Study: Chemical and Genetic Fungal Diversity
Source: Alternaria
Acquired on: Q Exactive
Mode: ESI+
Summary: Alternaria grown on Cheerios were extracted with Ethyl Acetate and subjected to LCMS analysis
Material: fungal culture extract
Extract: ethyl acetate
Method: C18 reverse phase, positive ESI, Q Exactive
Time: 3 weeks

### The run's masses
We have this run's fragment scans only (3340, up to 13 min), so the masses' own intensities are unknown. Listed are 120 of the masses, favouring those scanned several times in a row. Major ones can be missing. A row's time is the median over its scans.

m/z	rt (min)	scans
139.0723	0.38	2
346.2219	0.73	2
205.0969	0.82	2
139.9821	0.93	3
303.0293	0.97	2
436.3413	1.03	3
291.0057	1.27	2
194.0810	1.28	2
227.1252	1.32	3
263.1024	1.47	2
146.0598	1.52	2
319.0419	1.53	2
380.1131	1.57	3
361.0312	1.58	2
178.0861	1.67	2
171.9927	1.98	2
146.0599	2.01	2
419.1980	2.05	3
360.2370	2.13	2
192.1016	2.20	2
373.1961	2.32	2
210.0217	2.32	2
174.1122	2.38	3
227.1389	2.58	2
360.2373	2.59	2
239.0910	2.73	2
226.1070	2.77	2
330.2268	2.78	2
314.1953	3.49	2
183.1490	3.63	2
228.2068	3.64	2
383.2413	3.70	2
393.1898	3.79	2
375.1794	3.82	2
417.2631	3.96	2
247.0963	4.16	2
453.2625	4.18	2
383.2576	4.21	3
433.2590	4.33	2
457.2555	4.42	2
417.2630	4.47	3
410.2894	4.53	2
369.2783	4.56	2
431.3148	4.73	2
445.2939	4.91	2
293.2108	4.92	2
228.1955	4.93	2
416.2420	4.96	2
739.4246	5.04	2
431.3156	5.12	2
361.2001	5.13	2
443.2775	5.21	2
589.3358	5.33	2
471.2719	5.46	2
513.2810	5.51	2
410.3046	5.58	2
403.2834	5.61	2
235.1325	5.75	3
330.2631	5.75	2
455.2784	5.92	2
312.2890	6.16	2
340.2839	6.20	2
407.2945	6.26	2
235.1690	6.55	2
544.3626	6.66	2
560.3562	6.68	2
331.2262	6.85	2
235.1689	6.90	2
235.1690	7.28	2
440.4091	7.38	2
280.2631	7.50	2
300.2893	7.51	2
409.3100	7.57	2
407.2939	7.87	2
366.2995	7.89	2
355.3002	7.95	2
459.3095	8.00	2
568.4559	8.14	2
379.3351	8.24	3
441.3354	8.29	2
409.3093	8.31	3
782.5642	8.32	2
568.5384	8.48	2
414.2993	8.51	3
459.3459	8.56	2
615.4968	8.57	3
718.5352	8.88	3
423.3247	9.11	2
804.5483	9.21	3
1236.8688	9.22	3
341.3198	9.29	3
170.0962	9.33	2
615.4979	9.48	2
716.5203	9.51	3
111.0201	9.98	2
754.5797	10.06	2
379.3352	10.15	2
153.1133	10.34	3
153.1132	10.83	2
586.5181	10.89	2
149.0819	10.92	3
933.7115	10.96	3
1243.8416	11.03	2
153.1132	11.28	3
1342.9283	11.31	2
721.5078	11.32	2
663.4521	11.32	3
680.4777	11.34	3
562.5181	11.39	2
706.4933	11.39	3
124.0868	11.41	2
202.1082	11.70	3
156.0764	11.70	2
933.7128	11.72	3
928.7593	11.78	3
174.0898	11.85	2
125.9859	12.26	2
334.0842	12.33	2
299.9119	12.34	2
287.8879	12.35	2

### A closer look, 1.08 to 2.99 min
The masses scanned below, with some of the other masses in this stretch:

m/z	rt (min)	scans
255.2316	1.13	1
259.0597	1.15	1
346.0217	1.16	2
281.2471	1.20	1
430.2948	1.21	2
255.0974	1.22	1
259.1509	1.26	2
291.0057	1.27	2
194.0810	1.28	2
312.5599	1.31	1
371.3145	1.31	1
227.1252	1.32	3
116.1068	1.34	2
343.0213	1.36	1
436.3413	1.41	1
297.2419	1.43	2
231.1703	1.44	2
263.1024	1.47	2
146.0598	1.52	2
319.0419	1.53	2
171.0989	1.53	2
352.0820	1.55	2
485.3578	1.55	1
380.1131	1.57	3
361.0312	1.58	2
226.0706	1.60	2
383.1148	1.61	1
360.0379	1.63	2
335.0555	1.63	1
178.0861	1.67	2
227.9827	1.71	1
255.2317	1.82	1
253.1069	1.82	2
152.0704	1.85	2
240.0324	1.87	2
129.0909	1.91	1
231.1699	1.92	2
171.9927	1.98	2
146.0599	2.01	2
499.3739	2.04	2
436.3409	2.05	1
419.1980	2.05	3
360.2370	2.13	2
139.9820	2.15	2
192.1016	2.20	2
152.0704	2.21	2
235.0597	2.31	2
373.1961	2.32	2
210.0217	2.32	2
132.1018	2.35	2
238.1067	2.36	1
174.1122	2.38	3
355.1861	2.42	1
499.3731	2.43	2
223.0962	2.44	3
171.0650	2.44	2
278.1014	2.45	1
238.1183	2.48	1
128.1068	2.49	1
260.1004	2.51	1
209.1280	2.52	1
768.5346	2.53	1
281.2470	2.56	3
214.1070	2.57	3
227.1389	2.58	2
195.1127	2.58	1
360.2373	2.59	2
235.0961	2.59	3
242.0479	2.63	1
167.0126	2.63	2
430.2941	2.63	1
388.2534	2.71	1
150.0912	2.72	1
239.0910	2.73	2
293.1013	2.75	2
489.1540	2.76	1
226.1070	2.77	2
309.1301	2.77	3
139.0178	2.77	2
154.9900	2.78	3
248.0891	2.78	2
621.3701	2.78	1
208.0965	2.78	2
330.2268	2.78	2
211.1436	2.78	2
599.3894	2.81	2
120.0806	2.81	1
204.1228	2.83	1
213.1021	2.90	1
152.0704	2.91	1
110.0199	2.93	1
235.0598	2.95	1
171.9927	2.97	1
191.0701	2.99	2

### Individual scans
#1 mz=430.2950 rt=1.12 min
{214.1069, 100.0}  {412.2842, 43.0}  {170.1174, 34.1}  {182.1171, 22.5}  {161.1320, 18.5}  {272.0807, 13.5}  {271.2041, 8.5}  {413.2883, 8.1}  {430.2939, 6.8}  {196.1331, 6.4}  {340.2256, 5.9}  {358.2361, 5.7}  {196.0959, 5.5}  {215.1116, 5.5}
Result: Losses: H2O (water) to 412.2842. Level 3: C26H39NO4 | [M+H]+ | CCC(C)c1c(O)c(C(=O)C2C3C(C)CC(C)CC3C=CC2C2(C)OC2C)c(O)n1C or isomer

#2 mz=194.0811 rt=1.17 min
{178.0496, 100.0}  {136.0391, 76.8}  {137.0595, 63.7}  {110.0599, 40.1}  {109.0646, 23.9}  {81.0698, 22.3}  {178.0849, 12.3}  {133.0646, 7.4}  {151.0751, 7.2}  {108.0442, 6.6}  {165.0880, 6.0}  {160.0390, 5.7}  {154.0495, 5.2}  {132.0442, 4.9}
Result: Fragments: 178.0496 C9H8NO3+, 136.0391 C7H6NO2+. Composition C10H12NO3+; not identified further. Confidence 0.93.

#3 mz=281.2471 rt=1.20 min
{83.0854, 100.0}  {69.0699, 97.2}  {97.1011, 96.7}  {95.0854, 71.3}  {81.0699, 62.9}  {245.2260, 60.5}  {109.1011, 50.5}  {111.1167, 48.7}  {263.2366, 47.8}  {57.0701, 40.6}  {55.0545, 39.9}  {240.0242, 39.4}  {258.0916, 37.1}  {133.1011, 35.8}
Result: Composition C18H33O2+; not identified further. Confidence 1.00.

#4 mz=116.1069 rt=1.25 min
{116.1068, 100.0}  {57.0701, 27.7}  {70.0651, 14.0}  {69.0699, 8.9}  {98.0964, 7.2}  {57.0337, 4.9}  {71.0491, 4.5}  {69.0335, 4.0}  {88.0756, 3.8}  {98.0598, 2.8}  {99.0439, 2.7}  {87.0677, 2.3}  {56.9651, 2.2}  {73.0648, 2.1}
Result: Assigned product ions: 98.0964 C6H12N+, 70.0651 C4H8N+, 69.0699 C5H9+, 57.0701 C4H9+. Composition C6H14NO+; not identified further. Confidence 1.00.

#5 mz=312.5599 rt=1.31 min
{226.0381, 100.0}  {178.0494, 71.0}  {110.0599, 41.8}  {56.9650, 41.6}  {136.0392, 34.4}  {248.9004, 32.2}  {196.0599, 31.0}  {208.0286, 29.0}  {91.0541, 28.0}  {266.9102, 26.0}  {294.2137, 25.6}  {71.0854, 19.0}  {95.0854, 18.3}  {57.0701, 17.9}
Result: Low-mass fragments fit 110.0599 C6H8NO+, 95.0854 C7H11+, 91.0541 C7H7+, 71.0854 C5H11+, 57.0701 C4H9+. Often a marker: 91.0541 (benzyl or tropylium); isomers are possible.

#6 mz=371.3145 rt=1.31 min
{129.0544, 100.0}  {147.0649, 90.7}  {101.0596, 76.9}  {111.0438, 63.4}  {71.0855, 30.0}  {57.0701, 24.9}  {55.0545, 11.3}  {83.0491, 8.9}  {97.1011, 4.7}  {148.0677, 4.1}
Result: Fragment formulas: 147.0649 C6H11O4+, 129.0544 C6H9O3+, 101.0596 C5H9O2+. Neutral formula C22H42O4 ([M+H]+); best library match Di(2-ethylhexyl) adipate, SMILES C(OC(=O)CCCCC(=O)OCC(CC)CCCC)C(CC)CCCC.

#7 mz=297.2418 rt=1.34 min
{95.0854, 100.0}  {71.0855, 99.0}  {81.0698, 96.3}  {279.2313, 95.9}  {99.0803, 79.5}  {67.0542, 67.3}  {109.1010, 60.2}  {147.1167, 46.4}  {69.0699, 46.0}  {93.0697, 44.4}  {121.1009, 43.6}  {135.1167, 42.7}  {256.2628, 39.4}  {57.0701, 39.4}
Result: Fragments: 95.0854 C7H11+, 81.0698 C6H9+, 71.0855 C5H11+. Composition C18H33O3+; not identified further. Confidence 1.00.

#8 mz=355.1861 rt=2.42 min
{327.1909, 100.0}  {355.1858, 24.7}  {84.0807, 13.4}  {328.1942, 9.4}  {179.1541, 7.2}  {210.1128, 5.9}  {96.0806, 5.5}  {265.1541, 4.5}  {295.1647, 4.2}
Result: Composition C17H27N2O6+; not identified further. Confidence 0.99.

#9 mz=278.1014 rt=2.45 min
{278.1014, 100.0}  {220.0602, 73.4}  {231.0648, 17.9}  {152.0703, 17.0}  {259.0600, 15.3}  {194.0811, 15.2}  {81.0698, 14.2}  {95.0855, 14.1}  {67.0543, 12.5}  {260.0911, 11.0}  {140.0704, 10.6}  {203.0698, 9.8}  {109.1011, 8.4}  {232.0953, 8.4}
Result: Composition C14H16NO5+; not identified further. Confidence 0.98.

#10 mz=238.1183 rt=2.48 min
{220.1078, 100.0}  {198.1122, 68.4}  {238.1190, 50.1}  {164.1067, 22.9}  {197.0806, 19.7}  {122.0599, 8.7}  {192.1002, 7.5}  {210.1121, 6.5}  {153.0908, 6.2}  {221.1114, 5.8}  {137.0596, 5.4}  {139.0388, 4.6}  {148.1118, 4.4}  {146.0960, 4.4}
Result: Best ion formula, uncertain: C11H16N3O3+. Confidence 0.51.

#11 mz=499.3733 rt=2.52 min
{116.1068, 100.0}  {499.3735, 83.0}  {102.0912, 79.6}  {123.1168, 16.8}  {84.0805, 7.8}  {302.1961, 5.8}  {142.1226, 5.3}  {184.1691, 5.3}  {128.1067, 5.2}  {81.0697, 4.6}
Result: Ion C27H51N2O6+, likely [M+H]+ of C27H50N2O6; structure open. Confidence 0.97.

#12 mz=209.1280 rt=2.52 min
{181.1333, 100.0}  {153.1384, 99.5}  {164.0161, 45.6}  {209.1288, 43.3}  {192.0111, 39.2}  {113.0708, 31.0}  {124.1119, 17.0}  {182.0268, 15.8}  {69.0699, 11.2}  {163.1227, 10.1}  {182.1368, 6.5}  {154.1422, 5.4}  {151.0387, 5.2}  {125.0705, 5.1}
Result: Composition C11H17N2O2+; not identified further. Confidence 0.96.

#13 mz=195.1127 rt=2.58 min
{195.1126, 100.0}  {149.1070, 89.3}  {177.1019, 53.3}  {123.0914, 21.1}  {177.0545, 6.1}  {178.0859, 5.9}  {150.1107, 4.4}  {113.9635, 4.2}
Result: Composition C10H15N2O2+; not identified further. Confidence 0.99.
Possible structures for C10H14N2O2 [M+H]+ (probability):
  3-ethyl-4-(1H-imidazol-5-ylmethyl)oxolan-2-one, CCC1C(=O)OCC1Cc1cnc[nH]1 (11%)
  Laccarin, CC(O)=C1C(O)=NC2C1=NCCC2C (7%)
  3-(4,5,6,7-tetrahydro-1H-benzimidazol-2-yl)propanoic acid, O=C(O)CCc1nc2c([nH]1)CCCC2 (4%)
  other (78%)

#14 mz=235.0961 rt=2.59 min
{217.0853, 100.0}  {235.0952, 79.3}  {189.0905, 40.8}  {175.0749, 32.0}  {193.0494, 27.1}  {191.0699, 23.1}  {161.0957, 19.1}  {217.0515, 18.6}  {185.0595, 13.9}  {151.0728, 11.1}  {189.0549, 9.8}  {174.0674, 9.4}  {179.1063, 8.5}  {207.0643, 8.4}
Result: Peaks explained: 217.0853 C13H13O3+, 193.0494 C10H9O4+, 191.0699 C11H11O3+, 189.0905 C12H13O2+, 175.0749 C11H11O2+, 161.0957 C11H13O+. Ion C13H15O4+, likely [M+H]+ of C13H14O4; structure open. Confidence 0.82.

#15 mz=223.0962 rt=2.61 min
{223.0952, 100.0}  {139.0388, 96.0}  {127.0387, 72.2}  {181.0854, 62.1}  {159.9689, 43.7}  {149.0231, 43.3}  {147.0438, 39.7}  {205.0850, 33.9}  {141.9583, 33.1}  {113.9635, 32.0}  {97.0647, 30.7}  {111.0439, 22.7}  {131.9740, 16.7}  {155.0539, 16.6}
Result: Composition C12H15O4+; not identified further. Confidence 1.00.

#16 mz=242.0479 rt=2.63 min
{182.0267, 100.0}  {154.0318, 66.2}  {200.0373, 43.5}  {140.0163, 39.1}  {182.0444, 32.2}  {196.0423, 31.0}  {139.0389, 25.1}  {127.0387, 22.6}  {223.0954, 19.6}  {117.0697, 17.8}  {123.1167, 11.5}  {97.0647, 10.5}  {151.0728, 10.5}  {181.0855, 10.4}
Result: Fragments: 200.0373 C8H10NO3S+, 182.0267 C8H8NO2S+, 154.0318 C7H8NOS+, 140.0163 C6H6NOS+. Ion C10H12NO4S+, likely [M+H]+ of C10H11NO4S; structure open. Confidence 0.95.
Possible structures for C10H11NO4S [M+H]+ (probability):
  2-(5-acetamido-2-hydroxyphenyl)sulfanylacetic acid, CC(=O)Nc1ccc(O)c(SCC(=O)O)c1 (15%)
  CC(=O)Nc1cc(SCC(=O)O)ccc1O (in silico) (9%)
  other (76%)

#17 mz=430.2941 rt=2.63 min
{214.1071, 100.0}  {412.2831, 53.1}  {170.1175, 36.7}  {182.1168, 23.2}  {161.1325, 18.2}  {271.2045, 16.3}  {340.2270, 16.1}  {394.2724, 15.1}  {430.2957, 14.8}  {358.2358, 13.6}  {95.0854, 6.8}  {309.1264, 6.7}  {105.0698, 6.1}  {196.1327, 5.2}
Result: [M+H]+ of C26H39NO4; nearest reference n1(C)c(O)c(C(=O)C2C3C(C)CC(C)CC3C=CC2C2(C)OC2C)c(O)c1C(C)CC, or a close isomer.

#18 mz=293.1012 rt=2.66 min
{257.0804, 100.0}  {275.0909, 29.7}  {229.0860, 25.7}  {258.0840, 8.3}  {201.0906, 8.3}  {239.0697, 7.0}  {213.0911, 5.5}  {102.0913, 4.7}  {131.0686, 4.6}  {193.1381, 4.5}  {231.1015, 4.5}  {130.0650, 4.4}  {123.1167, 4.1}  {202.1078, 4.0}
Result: Neutral losses: H2O (water) to 275.0909, H4O2 (two waters) to 257.0804. Tentative: Altenuene (C15H16O6, [M+H]+), COc1cc(O)c2c(c1)C1=CC(O)C(O)CC1(C)OC2=O, or a close isomer. Class: Benzopyrans.

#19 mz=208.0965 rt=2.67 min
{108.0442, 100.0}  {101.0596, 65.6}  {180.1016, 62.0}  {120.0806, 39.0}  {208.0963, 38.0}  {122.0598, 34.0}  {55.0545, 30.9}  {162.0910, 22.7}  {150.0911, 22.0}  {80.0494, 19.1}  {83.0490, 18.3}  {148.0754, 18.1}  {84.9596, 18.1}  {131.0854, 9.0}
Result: Composition C11H14NO3+; not identified further. Confidence 0.99.

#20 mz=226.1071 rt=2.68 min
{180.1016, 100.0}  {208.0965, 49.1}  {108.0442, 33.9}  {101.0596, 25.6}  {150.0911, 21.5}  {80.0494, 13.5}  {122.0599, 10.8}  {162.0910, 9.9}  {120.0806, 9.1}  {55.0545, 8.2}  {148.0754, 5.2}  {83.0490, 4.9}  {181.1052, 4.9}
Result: Ion C11H16NO4+, likely [M+H]+ of C11H15NO4; structure open. Confidence 1.00.
Possible structures for C11H15NO4 [M+H]+ (probability):
  5-[2-formyl-5-(hydroxymethyl)pyrrol-1-yl]pentanoic acid, O=Cc1ccc(CO)n1CCCCC(=O)O (in silico) (11%)
  other (89%)

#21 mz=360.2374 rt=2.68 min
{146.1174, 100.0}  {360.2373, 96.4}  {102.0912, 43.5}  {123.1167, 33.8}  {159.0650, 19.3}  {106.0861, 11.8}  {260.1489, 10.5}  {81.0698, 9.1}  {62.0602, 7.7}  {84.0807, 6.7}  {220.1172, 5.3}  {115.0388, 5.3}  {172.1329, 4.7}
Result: Assigned product ions: 146.1174 C7H16NO2+, 123.1167 C9H15+, 102.0912 C5H12NO+. Ion C18H34NO6+, likely [M+H]+ of C18H33NO6; structure open. Confidence 0.98.
Possible structures for C18H33NO6 [M+H]+ (probability):
  COC(=O)CCC(=O)OC1CC(C)(C)N(OCC(C)(C)O)C(C)(C)C1 (4%)
  CC(C)(O)CON1C(C)(C)CC(OC(=O)CCCC(=O)O)CC1(C)C (3%)
  CC1(C)CC(O)CC(C)(C)N1CCOCCOC(=O)CCCC(=O)O (in silico) (3%)
  other (90%)

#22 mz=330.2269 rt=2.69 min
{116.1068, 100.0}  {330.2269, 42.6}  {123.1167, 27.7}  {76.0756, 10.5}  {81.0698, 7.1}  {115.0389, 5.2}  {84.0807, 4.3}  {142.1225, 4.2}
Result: Assigned ions: 123.1167 C9H15+, 116.1068 C6H14NO+, 115.0389 C5H7O3+, 84.0807 C5H10N+, 81.0698 C6H9+, 76.0756 C3H10NO+. Ion C17H32NO5+, likely [M+H]+ of C17H31NO5; structure open. Confidence 0.97. Class: Fatty Acyls.
Possible structures for C17H31NO5 [M+H]+ (probability):
  COCCN1C(C)(C)CC(OC(=O)CCCC(=O)O)CC1(C)C (in silico) (9%)
  COCCN1C(C)(C)CC(OC(=O)CCC(=O)OC)CC1(C)C (in silico) (6%)
  other (85%)

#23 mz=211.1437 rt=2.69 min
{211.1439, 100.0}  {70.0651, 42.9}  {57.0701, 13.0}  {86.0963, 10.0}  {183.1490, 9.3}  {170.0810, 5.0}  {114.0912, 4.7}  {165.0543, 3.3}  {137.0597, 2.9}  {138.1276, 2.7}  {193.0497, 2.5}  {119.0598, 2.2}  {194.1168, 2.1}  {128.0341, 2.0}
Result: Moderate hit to Cyclo(proline-leucine), CC(C)CC1N=C(O)C2CCCN2C1=O; C11H18N2O2 as [M+H]+. The formula is firmer than the structure.

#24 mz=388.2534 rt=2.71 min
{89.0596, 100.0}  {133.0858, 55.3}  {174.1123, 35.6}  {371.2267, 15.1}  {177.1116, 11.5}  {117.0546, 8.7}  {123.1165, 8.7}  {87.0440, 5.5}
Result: Composition C16H38NO9+; not identified further. Confidence 1.00.

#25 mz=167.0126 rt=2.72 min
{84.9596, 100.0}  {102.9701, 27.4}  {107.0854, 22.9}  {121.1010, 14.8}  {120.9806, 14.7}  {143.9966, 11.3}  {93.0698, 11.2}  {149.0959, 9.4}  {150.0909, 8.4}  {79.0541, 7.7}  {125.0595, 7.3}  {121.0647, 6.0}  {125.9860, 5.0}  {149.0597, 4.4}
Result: Probably not a sample metabolite as such: calcium adduct ion, CaC5H7N2O2+. This scan alone may not settle the call. Confidence 0.87.

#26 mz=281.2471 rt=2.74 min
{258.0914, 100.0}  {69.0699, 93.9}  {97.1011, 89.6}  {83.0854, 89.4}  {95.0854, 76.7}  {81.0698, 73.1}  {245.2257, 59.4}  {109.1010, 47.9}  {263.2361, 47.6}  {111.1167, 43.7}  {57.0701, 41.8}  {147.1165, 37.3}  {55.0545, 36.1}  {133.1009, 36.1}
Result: Losses from the precursor: H2O to 263.2361, 2 H2O to 245.2257. Composition C18H33O2+; not identified further. Confidence 1.00. Class: Fatty Acyls.

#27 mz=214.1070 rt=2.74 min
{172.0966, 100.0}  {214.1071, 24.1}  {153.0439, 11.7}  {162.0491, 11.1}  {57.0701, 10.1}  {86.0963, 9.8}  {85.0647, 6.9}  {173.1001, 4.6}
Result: Composition C10H16NO4+; not identified further. Confidence 1.00.

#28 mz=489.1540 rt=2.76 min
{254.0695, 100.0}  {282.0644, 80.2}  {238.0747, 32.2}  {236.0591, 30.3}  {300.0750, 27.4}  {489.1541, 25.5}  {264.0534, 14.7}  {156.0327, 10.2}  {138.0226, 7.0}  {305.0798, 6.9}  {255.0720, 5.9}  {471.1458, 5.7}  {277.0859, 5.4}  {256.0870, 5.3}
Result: Assigned product ions: 471.1458 C21H21ClFN8O2+, 300.0750 C13H11ClN7+, 282.0644 C12H13ClN3O3+, 138.0226 C3H6ClFN3+. Formula only (level 4): C21H22ClFN8O3, [M+H]+.

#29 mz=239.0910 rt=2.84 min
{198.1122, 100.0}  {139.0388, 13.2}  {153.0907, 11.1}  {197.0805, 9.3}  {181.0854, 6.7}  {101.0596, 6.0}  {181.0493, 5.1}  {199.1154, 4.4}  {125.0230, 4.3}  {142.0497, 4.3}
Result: Losses from the precursor: C3H2O3 to 153.0907. Ion C12H15O5+, likely [M+H]+ of C12H14O5; structure open. Some main peaks are unassigned, so the spectrum may be mixed.

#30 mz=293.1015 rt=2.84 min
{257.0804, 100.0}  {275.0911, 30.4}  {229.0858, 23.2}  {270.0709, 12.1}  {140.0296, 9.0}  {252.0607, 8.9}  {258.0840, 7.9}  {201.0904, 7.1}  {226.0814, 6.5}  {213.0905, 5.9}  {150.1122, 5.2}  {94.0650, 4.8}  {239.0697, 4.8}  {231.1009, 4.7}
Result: Losses: H2O (water) to 275.0911, H4O2 (two waters) to 257.0804. C15H16O6, [M+H]+: Altenuene or an isomer (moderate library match). Oc1cc(OC)cc2c1C(=O)OC1(C)CC(O)C(O)C=C21. Belongs to Organoheterocyclic compounds / Benzopyrans.

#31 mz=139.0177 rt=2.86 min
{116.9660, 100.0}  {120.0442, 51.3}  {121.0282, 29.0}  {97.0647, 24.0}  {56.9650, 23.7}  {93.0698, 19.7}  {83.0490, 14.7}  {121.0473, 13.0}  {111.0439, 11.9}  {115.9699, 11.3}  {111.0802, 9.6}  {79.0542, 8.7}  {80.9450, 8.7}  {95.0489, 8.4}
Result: Unknown.

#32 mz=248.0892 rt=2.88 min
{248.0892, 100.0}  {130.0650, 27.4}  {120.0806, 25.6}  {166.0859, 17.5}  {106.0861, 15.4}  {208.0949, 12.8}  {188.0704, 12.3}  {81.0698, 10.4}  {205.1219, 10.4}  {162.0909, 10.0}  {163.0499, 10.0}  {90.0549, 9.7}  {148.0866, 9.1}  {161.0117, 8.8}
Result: This mass peaks at the same time as that of scan 20, and together they fit one molecule, C11H15NO4, as [M+H]+ there and [M+Na]+ here. So this ion is probably C11H15NNaO4+.

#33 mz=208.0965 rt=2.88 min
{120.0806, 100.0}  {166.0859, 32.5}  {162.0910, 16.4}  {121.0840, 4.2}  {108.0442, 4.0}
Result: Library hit: N-acetylphenylalanine; C11H13NO3; [M+H]+; CC(O)=NC(Cc1ccccc1)C(=O)O. Belongs to Organic acids and derivatives / Carboxylic acids and derivatives.

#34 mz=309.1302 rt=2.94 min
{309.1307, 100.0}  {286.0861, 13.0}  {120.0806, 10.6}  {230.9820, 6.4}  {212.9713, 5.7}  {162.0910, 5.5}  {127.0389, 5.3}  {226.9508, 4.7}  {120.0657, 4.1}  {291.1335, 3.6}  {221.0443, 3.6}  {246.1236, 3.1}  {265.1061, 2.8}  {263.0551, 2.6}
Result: Low-mass fragments fit 127.0389 C6H7O3+, 120.0806 C8H10N+, 120.0657 C4H10NO3+. Often a marker: 120.0806 (phenylalanine immonium); isomers are possible.

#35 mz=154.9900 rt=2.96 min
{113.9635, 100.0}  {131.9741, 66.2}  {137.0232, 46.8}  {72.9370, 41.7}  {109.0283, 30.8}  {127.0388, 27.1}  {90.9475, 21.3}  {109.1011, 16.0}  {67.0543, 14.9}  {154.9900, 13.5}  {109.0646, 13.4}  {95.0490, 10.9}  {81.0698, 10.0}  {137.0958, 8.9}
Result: Probably not a sample metabolite as such: iron adduct ion, FeC4H7N2O+. Confidence 0.93.

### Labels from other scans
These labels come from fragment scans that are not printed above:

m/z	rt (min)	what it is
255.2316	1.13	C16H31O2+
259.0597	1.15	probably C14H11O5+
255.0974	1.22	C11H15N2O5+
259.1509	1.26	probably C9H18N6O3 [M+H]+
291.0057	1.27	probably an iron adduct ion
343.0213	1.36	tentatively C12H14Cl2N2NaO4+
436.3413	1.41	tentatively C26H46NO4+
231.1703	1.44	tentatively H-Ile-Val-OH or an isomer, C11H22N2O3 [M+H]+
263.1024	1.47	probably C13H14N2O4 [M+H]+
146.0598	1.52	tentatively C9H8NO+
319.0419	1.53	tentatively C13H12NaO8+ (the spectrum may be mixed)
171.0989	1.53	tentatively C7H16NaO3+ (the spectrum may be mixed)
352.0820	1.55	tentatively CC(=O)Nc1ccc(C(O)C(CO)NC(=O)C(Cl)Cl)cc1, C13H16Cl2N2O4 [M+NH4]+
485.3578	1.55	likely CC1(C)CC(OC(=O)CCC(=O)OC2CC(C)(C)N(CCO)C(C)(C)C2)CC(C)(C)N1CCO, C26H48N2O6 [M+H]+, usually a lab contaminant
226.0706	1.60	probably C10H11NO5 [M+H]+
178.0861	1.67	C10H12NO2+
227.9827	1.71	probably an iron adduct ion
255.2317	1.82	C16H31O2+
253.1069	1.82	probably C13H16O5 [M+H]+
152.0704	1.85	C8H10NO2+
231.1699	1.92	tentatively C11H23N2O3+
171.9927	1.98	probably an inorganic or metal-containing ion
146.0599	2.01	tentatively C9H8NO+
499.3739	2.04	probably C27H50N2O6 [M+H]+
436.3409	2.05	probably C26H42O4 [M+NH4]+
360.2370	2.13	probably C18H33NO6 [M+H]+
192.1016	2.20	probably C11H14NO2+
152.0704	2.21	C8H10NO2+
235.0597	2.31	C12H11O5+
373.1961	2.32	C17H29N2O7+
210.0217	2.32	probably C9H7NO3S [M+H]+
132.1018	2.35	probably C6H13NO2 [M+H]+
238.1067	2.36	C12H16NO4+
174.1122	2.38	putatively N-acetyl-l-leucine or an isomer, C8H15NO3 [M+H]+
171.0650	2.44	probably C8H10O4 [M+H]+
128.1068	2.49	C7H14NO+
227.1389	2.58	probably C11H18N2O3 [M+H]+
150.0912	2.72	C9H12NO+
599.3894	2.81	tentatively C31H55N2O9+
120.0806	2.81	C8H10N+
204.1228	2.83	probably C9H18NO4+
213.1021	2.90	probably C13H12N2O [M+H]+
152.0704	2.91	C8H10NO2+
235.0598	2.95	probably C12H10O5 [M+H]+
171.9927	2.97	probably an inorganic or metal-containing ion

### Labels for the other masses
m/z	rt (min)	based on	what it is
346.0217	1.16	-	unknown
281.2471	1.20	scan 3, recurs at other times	C18H33O2+ (perhaps background, or a peak's tail)
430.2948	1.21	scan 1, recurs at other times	tentatively CCC(C)c1c(O)c(C(=O)C2C3C(C)CC(C)CC3C=CC2C2(C)OC2C)c(O)n1C or an isomer, C26H39NO4 [M+H]+ (perhaps background, or a peak's tail)
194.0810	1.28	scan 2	C10H12NO3+
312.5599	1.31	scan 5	unknown
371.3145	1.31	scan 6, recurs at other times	putatively Di(2-ethylhexyl) adipate, C22H42O4 [M+H]+, usually a lab contaminant (perhaps background, or a peak's tail)
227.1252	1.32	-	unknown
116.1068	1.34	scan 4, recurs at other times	C6H14NO+ (perhaps background, or a peak's tail)
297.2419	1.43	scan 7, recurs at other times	C18H33O3+ (perhaps background, or a peak's tail)
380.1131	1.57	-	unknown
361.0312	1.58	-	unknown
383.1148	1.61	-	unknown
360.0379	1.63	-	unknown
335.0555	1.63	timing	probably [M+H]+ of the molecule that gives 352.0820 (tentatively CC(=O)Nc1ccc(C(O)C(CO)NC(=O)C(Cl)Cl)cc1)
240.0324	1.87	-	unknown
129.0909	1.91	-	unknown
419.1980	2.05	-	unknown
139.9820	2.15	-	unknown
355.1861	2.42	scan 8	C17H27N2O6+
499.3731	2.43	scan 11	probably C27H50N2O6 [M+H]+
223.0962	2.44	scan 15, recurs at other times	C12H15O4+ (perhaps background, or a peak's tail)
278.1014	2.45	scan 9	C14H16NO5+
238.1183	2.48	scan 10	tentatively C11H16N3O3+
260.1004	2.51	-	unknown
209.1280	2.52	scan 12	C11H17N2O2+
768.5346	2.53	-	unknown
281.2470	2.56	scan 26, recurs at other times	C18H33O2+ (perhaps background, or a peak's tail)
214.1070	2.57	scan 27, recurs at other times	C10H16NO4+ (perhaps background, or a peak's tail)
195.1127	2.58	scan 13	C10H15N2O2+
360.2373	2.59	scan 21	probably C18H33NO6 [M+H]+
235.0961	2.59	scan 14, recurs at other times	probably C13H14O4 [M+H]+ (perhaps background, or a peak's tail)
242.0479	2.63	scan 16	probably C10H11NO4S [M+H]+
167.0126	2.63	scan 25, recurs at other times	probably a calcium adduct ion (perhaps background, or a peak's tail)
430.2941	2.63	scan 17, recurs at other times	tentatively CCC(C)c1c(O)c(C(=O)C2C3C(C)CC(C)CC3C=CC2C2(C)OC2C)c(O)n1C or an isomer, C26H39NO4 [M+H]+ (perhaps background, or a peak's tail)
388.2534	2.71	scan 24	C16H38NO9+
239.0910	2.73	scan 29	probably C12H14O5 [M+H]+ (the spectrum may be mixed)
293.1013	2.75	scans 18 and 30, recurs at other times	tentatively Altenuene or an isomer, C15H16O6 [M+H]+ (perhaps background, or a peak's tail)
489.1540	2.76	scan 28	probably C21H22ClFN8O3 [M+H]+
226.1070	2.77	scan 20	probably C11H15NO4 [M+H]+
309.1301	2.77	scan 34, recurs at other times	unknown (perhaps background, or a peak's tail)
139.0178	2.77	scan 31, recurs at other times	unknown (perhaps background, or a peak's tail)
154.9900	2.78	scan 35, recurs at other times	probably an iron adduct ion (perhaps background, or a peak's tail)
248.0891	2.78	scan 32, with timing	probably [M+Na]+ of the molecule that gives 226.1070 (C11H15NO4)
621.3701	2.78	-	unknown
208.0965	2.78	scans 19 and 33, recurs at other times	putatively N-acetylphenylalanine, C11H13NO3 [M+H]+ (perhaps background, or a peak's tail)
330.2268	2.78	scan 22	probably C17H31NO5 [M+H]+
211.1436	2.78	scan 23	tentatively Cyclo(proline-leucine) or an isomer, C11H18N2O2 [M+H]+
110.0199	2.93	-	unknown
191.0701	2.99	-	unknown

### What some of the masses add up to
- At 1.55 min, 2 masses probably come from one molecule, tentatively CC(=O)Nc1ccc(C(O)C(CO)NC(=O)C(Cl)Cl)cc1 (C13H16Cl2N2O4): 352.0820 [M+NH4]+ and 335.0555 [M+H]+.
- At 2.77 min, 2 masses probably come from one molecule, C11H15NO4: 226.1070 [M+H]+ and 248.0891 [M+Na]+.